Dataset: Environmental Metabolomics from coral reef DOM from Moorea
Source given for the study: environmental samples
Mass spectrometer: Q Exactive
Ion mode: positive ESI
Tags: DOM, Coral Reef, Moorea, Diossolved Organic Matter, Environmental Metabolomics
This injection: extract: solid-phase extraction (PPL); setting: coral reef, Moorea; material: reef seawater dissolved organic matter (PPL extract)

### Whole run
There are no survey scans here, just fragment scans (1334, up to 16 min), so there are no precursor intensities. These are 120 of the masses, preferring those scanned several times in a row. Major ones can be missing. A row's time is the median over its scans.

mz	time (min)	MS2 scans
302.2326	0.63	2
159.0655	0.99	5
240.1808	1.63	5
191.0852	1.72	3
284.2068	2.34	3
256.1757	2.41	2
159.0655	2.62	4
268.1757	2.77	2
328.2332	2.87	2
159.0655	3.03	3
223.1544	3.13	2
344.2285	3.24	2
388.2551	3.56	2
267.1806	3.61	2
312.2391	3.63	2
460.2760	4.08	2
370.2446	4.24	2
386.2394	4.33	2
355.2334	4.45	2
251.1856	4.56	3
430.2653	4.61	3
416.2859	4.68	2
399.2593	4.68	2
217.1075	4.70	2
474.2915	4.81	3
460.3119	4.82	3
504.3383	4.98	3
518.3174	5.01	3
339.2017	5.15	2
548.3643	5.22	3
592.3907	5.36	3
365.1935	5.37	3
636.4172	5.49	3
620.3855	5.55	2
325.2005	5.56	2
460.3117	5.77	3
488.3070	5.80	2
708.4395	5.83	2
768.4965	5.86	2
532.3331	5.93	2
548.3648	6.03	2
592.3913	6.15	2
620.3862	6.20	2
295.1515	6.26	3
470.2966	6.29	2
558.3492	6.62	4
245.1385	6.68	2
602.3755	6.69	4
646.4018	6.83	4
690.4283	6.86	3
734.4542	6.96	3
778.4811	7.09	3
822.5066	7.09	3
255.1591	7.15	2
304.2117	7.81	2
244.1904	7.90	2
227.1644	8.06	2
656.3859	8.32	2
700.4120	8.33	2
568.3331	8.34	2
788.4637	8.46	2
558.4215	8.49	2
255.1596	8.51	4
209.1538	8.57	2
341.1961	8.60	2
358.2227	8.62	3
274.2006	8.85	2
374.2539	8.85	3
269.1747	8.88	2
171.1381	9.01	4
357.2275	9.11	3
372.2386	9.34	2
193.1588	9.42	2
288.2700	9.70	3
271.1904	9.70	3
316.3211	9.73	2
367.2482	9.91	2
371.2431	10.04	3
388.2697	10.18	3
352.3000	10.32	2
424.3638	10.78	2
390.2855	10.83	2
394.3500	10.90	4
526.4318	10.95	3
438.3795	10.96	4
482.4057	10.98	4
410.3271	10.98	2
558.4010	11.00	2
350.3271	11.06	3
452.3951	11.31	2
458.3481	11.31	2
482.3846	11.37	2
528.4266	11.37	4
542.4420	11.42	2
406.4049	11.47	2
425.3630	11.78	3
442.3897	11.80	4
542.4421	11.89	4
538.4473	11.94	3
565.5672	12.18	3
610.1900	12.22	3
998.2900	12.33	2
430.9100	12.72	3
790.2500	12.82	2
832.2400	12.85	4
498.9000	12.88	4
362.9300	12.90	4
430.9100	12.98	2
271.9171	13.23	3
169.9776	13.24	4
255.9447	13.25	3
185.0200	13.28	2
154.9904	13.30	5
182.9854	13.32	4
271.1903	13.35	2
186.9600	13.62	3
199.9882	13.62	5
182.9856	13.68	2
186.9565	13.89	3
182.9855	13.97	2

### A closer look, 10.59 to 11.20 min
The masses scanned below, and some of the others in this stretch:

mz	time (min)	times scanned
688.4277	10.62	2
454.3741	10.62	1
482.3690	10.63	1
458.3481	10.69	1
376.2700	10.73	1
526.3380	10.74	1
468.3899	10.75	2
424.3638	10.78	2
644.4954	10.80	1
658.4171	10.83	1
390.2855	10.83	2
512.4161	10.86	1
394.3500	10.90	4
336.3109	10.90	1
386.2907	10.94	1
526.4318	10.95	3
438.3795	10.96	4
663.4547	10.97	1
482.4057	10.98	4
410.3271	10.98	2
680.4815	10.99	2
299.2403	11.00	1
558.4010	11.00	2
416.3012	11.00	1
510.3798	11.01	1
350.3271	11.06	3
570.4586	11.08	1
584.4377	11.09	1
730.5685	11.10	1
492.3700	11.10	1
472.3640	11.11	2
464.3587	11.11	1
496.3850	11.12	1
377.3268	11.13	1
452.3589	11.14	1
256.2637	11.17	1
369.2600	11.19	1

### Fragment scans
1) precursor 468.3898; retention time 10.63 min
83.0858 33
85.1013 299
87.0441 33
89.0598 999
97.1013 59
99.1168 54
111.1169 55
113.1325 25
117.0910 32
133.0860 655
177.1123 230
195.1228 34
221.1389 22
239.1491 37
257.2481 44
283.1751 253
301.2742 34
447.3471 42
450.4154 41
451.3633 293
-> Ion C24H54NO7+, likely [M+NH4]+ of C24H50O7; structure open. Confidence 0.82. Likely class: Organooxygen compounds.
Peaks:
85.1013: C6H13+
97.1013: C7H13+
99.1168: C7H15+
111.1169: C8H15+
257.2481: C16H33O2+
283.1751: C12H27O7+ (loss of C12H27N)
451.3633: C24H51O7+ (loss of NH3)
Possible structures for C24H50O7 [M+NH4]+ (probability):
Hexaethylene glycol monododecyl ether, CCCCCCCCCCCCOCCOCCOCCOCCOCCOCCO, p=0.38
CCCCCCCCCCC(C)OCCOCCOCCOCCOCCOCCO (in silico), p=0.05
something else, p=0.57

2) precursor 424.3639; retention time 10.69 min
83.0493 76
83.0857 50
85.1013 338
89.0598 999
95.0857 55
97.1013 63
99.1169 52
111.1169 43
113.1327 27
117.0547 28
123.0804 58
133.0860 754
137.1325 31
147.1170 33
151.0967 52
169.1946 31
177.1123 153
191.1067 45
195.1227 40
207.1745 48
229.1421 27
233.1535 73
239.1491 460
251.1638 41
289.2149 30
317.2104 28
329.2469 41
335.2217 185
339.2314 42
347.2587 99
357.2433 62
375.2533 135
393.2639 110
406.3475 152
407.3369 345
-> [M+NH4]+ of C22H46O6; probably Laureth-5, CCCCCCCCCCCCOCCOCCOCCOCCOCCO or a near isomer. Confidence 0.78. Likely class: Organooxygen compounds.
Peaks:
83.0493: C5H7O+
83.0857: C6H11+
85.1013: C6H13+
95.0857: C7H11+
97.1013: C7H13+
99.1169: C7H15+
111.1169: C8H15+
123.0804: C8H11O+
151.0967: C6H15O4+
195.1227: C8H19O5+
207.1745: C14H23O+
239.1491: C10H23O6+ (loss of C12H27N)
407.3369: C22H47O6+ (loss of NH3)

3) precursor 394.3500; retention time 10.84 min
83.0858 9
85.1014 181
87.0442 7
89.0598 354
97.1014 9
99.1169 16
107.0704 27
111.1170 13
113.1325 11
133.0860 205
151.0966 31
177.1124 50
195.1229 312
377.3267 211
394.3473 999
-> By mass alone: 133.0860 C6H13O3+, 107.0704 C4H11O3+, 89.0598 C4H9O2+, 85.1014 C6H13+. Possible markers: 133.0860 (polyethylene glycol unit), 89.0598 (polyethylene glycol unit). No formula scored well. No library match.

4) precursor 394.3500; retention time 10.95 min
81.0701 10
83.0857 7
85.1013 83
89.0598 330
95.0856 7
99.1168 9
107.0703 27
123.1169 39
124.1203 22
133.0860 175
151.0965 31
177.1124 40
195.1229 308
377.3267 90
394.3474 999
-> By mass alone: 133.0860 C6H13O3+, 123.1169 C9H15+, 107.0703 C4H11O3+, 89.0598 C4H9O2+, 85.1013 C6H13+. Possible markers: 133.0860 (polyethylene glycol unit), 89.0598 (polyethylene glycol unit). No formula scored well. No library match.

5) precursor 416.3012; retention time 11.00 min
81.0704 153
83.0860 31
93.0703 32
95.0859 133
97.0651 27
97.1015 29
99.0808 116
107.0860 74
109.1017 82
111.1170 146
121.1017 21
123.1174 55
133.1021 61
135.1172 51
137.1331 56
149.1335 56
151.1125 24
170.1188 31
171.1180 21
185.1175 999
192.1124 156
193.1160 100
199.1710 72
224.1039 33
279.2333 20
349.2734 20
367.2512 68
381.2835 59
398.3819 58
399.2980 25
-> Tentative composition C22H42NO6+. Confidence 0.56.
Peaks:
81.0704: C6H9+
95.0859: C7H11+
99.0808: C6H11O+
107.0860: C8H11+
109.1017: C8H13+
111.1170: C8H15+
123.1174: C9H15+
133.1021: C10H13+
135.1172: C10H15+
137.1331: C10H17+
149.1335: C11H17+
185.1175: C10H17O3+

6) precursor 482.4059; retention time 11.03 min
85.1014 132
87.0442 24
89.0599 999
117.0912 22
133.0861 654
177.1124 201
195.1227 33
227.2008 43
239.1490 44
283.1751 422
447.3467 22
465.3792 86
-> Ion C25H56NO7+, likely [M+NH4]+ of C25H52O7; structure open. Confidence 0.87. Likely class: Organooxygen compounds.
Peaks:
85.1014: C6H13+
227.2008: C14H27O2+
239.1490: C10H23O6+
283.1751: C12H27O7+ (loss of C13H29N)
465.3792: C25H53O7+ (loss of NH3)
Possible structures for C25H52O7 [M+NH4]+ (probability):
CCCCCCCCCCCCCOCCOCCOCCOCCOCCOCCO, p=0.27
CCCCCCCCCCCC(C)OCCOCCOCCOCCOCCOCCO (in silico), p=0.08
something else, p=0.65

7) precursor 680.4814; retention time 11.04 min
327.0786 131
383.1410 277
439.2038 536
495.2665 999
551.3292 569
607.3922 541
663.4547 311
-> [M+NH4]+ of C42H63O4P, probably Tris(2,4-di-tert-butylphenyl)phosphate, CC(C)(C)c1ccc(OP(=O)(Oc2ccc(C(C)(C)C)cc2C(C)(C)C)Oc2ccc(C(C)(C)C)cc2C(C)(C)C)c(C(C)(C)C)c1. Confidence 0.76. Likely class: Organic phosphoric acids and derivatives.
Peaks:
327.0786: C18H16O4P+
383.1410: C22H24O4P+
439.2038: C26H32O4P+
495.2665: C30H40O4P+ (loss of C12H27N)
551.3292: C34H48O4P+ (loss of C8H19N)
607.3922: C38H56O4P+ (loss of C4H11N)
663.4547: C42H64O4P+ (loss of NH3)
Possible structures for C42H63O4P [M+NH4]+ (probability):
Tris(2,4-di-tert-butylphenyl)phosphate, CC(C)(C)c1ccc(OP(=O)(Oc2ccc(C(C)(C)C)cc2C(C)(C)C)Oc2ccc(C(C)(C)C)cc2C(C)(C)C)c(C(C)(C)C)c1, p=0.76
something else, p=0.24

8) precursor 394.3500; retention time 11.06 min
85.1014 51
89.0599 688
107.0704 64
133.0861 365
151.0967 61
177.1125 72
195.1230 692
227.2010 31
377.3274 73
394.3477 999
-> By mass alone: 133.0861 C6H13O3+, 107.0704 C4H11O3+, 89.0599 C4H9O2+, 85.1014 C6H13+. Possible markers: 133.0861 (polyethylene glycol unit), 89.0599 (polyethylene glycol unit). No formula scored well. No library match.

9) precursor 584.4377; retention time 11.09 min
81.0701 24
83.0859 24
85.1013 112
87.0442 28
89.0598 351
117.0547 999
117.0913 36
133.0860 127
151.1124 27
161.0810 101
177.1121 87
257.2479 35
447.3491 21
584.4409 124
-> Tentatively CCCCCCCCCCCCOCCOCCOCCOCCOCCOCCOCCOCC(=O)OC or a related isomer (C29H58O10, [M+NH4]+). Confidence 0.61. Likely class: Carboxylic acids and derivatives.
Peaks:
85.1013: C6H13+
89.0598: C4H9O2+
117.0547: C5H9O3+
133.0860: C6H13O3+
161.0810: C7H13O4+
177.1121: C8H17O4+
584.4409: C29H62NO10+ precursor

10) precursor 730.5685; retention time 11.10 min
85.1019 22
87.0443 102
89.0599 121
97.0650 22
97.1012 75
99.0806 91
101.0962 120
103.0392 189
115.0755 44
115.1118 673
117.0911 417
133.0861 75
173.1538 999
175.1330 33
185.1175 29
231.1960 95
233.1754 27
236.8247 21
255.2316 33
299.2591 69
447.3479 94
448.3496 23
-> Ion C37H80NO12+, likely [M+NH4]+ of C37H76O12; structure open. Confidence 0.81. Likely class: Organooxygen compounds. This scan alone may not settle the call.
Peaks:
87.0443: C4H7O2+
89.0599: C4H9O2+
97.1012: C7H13+
99.0806: C6H11O+
101.0962: C6H13O+
103.0392: C4H7O3+
115.0755: C6H11O2+
115.1118: C7H15O+
117.0911: C6H13O2+
133.0861: C6H13O3+
173.1538: C10H21O2+
231.1960: C13H27O3+
299.2591: C18H35O3+

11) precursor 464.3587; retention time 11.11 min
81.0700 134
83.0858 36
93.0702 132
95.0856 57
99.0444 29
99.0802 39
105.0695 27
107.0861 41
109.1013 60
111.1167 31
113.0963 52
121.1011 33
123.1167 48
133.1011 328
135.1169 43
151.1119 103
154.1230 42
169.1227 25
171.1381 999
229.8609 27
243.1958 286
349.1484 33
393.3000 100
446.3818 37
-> Ion C24H50NO7+, likely [M+NH4]+ of C24H46O7; structure open. Confidence 0.85.
Peaks:
81.0700: C6H9+
93.0702: C7H9+
95.0856: C7H11+
107.0861: C8H11+
109.1013: C8H13+
113.0963: C7H13O+
123.1167: C9H15+
133.1011: C10H13+
135.1169: C10H15+
151.1119: C10H15O+
154.1230: C9H16NO+
171.1381: C10H19O2+
243.1958: C14H27O3+
393.3000: C24H41O4+

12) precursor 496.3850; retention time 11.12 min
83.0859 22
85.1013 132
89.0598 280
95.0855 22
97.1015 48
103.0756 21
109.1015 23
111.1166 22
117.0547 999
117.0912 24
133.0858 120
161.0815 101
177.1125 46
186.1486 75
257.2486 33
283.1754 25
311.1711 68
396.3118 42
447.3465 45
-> [M+NH4]+ of C25H50O8; probably CCCCCCCCCCCCOCCOCCOCCOCCOCCOCC(=O)OC or a near isomer. Confidence 0.73. Likely class: Carboxylic acids and derivatives.
Peaks:
85.1013: C6H13+
89.0598: C4H9O2+
97.1015: C7H13+
117.0547: C5H9O3+
133.0858: C6H13O3+
161.0815: C7H13O4+
177.1125: C8H17O4+
186.1486: C10H20NO2+
311.1711: C13H27O8+ (loss of C12H27N)
396.3118: C23H42NO4+

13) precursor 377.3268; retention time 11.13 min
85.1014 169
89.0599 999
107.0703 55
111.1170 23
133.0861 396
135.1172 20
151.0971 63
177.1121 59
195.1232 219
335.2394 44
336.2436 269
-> Tentatively 2-[2-[2-(2-tridecoxyethoxy)ethoxy]ethoxy]ethanol, CCCCCCCCCCCCCOCCOCCOCCOCCO or a related isomer (C21H44O5, [M+H]+). Confidence 0.60. Likely class: Organooxygen compounds.
Peaks:
85.1014: C6H13+
107.0703: C4H11O3+
151.0971: C6H15O4+
195.1232: C8H19O5+ (loss of C13H26)

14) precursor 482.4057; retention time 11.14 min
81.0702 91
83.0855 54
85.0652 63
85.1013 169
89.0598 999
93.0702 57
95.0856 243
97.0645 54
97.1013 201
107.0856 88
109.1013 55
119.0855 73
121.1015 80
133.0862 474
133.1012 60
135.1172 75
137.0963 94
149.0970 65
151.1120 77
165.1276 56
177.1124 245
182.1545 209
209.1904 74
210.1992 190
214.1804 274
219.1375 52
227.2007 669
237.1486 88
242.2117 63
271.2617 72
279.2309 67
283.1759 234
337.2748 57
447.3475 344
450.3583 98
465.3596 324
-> Composition C25H56NO7+; not identified further. Confidence 0.98. Likely class: Organooxygen compounds. This scan alone may not settle the call.
Peaks:
81.0702: C6H9+
83.0855: C6H11+
85.0652: C5H9O+
85.1013: C6H13+
93.0702: C7H9+
95.0856: C7H11+
97.0645: C6H9O+
97.1013: C7H13+
107.0856: C8H11+
109.1013: C8H13+
119.0855: C9H11+
121.1015: C9H13+
133.1012: C10H13+
135.1172: C10H15+
137.0963: C9H13O+
149.0970: C10H13O+
151.1120: C10H15O+
165.1276: C11H17O+
182.1545: C11H20NO+
209.1904: C14H25O+
214.1804: C12H24NO2+
219.1375: C14H19O2+
227.2007: C14H27O2+
237.1486: C14H21O3+
242.2117: C14H28NO2+
283.1759: C12H27O7+ (loss of C13H29N)

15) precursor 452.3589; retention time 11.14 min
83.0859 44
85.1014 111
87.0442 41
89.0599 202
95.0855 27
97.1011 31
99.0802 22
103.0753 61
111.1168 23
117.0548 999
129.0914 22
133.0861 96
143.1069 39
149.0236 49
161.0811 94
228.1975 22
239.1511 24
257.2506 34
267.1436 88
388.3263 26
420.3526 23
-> Tentatively CCCCCCCCCCCCOCCOCCOCCOCCOCC(=O)OC or a related isomer (C23H46O7, [M+NH4]+). Confidence 0.60. Likely class: Carboxylic acids and derivatives.
Peaks:
83.0859: C6H11+
85.1014: C6H13+
87.0442: C4H7O2+
89.0599: C4H9O2+
103.0753: C5H11O2+
117.0548: C5H9O3+
133.0861: C6H13O3+
161.0811: C7H13O4+
267.1436: C11H23O7+ (loss of C12H27N)

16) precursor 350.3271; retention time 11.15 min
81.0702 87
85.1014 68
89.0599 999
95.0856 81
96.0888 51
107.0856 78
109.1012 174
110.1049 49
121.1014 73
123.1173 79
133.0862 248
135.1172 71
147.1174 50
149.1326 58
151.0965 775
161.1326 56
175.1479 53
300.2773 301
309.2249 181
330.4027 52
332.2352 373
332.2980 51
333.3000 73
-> Tentatively 2-[2-(2-tridecoxyethoxy)ethoxy]ethanol, CCCCCCCCCCCCCOCCOCCOCCO or a related isomer (C19H40O4, [M+NH4]+). Confidence 0.54. Likely class: Organooxygen compounds.
Peaks:
81.0702: C6H9+
85.1014: C6H13+
95.0856: C7H11+
107.0856: C8H11+
109.1012: C8H13+
121.1014: C9H13+
123.1173: C9H15+
135.1172: C10H15+
147.1174: C11H15+
149.1326: C11H17+
151.0965: C6H15O4+ (loss of C13H29N)
161.1326: C12H17+
175.1479: C13H19+
333.3000: C19H41O4+ (loss of NH3)

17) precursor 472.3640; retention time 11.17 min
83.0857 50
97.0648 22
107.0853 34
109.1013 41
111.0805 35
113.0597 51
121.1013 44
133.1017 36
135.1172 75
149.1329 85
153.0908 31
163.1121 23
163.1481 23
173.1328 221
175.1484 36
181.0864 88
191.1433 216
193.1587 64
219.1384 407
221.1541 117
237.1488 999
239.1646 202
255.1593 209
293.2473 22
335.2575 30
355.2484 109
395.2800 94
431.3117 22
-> Tentative composition C26H50NO6+. Confidence 0.75.
Peaks:
83.0857: C6H11+
109.1013: C8H13+
113.0597: C6H9O2+
121.1013: C9H13+
135.1172: C10H15+
149.1329: C11H17+
173.1328: C13H17+
181.0864: C10H13O3+
191.1433: C13H19O+
193.1587: C13H21O+
219.1384: C14H19O2+
221.1541: C14H21O2+
237.1488: C14H21O3+
239.1646: C14H23O3+
255.1593: C14H23O4+
355.2484: C20H35O5+ (loss of C6H15NO)
395.2800: C23H39O5+

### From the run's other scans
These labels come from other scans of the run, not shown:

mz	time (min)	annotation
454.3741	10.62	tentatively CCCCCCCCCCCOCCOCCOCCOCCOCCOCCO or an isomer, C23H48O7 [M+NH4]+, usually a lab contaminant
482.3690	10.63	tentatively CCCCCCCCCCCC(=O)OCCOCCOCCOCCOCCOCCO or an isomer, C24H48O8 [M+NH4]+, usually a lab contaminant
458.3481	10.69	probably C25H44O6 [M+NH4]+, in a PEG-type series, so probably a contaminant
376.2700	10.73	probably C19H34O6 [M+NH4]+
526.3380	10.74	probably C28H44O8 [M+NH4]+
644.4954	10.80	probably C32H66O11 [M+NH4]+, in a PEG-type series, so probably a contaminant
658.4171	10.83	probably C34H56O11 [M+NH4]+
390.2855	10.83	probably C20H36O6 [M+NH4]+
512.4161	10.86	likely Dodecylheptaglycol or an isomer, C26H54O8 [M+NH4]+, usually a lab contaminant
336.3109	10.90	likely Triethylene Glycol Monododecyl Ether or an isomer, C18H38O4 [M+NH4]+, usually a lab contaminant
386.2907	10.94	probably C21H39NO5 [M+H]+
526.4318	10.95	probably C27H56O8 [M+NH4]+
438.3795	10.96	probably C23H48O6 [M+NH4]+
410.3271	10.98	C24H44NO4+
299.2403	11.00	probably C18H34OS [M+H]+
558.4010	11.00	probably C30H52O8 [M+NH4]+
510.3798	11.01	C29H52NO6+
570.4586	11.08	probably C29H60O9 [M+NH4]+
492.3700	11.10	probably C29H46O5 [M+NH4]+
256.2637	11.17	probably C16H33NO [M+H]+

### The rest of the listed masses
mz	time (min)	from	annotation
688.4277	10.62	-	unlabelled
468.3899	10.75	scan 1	probably C24H50O7 [M+NH4]+, in a PEG-type series, so probably a contaminant
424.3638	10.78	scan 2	likely Laureth-5 or an isomer, C22H46O6 [M+NH4]+, usually a lab contaminant
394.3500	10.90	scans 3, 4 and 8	unlabelled
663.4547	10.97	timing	probably [M+H]+ of the molecule that gives 680.4815 (likely Tris(2,4-di-tert-butylphenyl)phosphate), usually a lab contaminant
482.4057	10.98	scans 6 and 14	probably C25H52O7 [M+NH4]+
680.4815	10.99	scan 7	likely Tris(2,4-di-tert-butylphenyl)phosphate, C42H63O4P [M+NH4]+, usually a lab contaminant
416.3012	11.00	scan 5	tentatively C22H42NO6+
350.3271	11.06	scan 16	tentatively 2-[2-(2-tridecoxyethoxy)ethoxy]ethanol or an isomer, C19H40O4 [M+NH4]+, usually a lab contaminant
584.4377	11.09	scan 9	tentatively CCCCCCCCCCCCOCCOCCOCCOCCOCCOCCOCCOCC(=O)OC or an isomer, C29H58O10 [M+NH4]+, usually a lab contaminant
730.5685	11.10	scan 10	probably C37H76O12 [M+NH4]+
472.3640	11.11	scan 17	tentatively C26H50NO6+
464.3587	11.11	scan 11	probably C24H46O7 [M+NH4]+
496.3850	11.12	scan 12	likely CCCCCCCCCCCCOCCOCCOCCOCCOCCOCC(=O)OC or an isomer, C25H50O8 [M+NH4]+, usually a lab contaminant
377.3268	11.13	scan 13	tentatively 2-[2-[2-(2-tridecoxyethoxy)ethoxy]ethoxy]ethanol or an isomer, C21H44O5 [M+H]+, usually a lab contaminant
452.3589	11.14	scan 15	tentatively CCCCCCCCCCCCOCCOCCOCCOCCOCC(=O)OC or an isomer, C23H46O7 [M+NH4]+, usually a lab contaminant
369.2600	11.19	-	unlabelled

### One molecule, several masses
- At 10.99 min, 2 masses probably come from one molecule, likely Tris(2,4-di-tert-butylphenyl)phosphate (C42H63O4P), usually a lab contaminant: 680.4815 [M+NH4]+ and 663.4547 [M+H]+.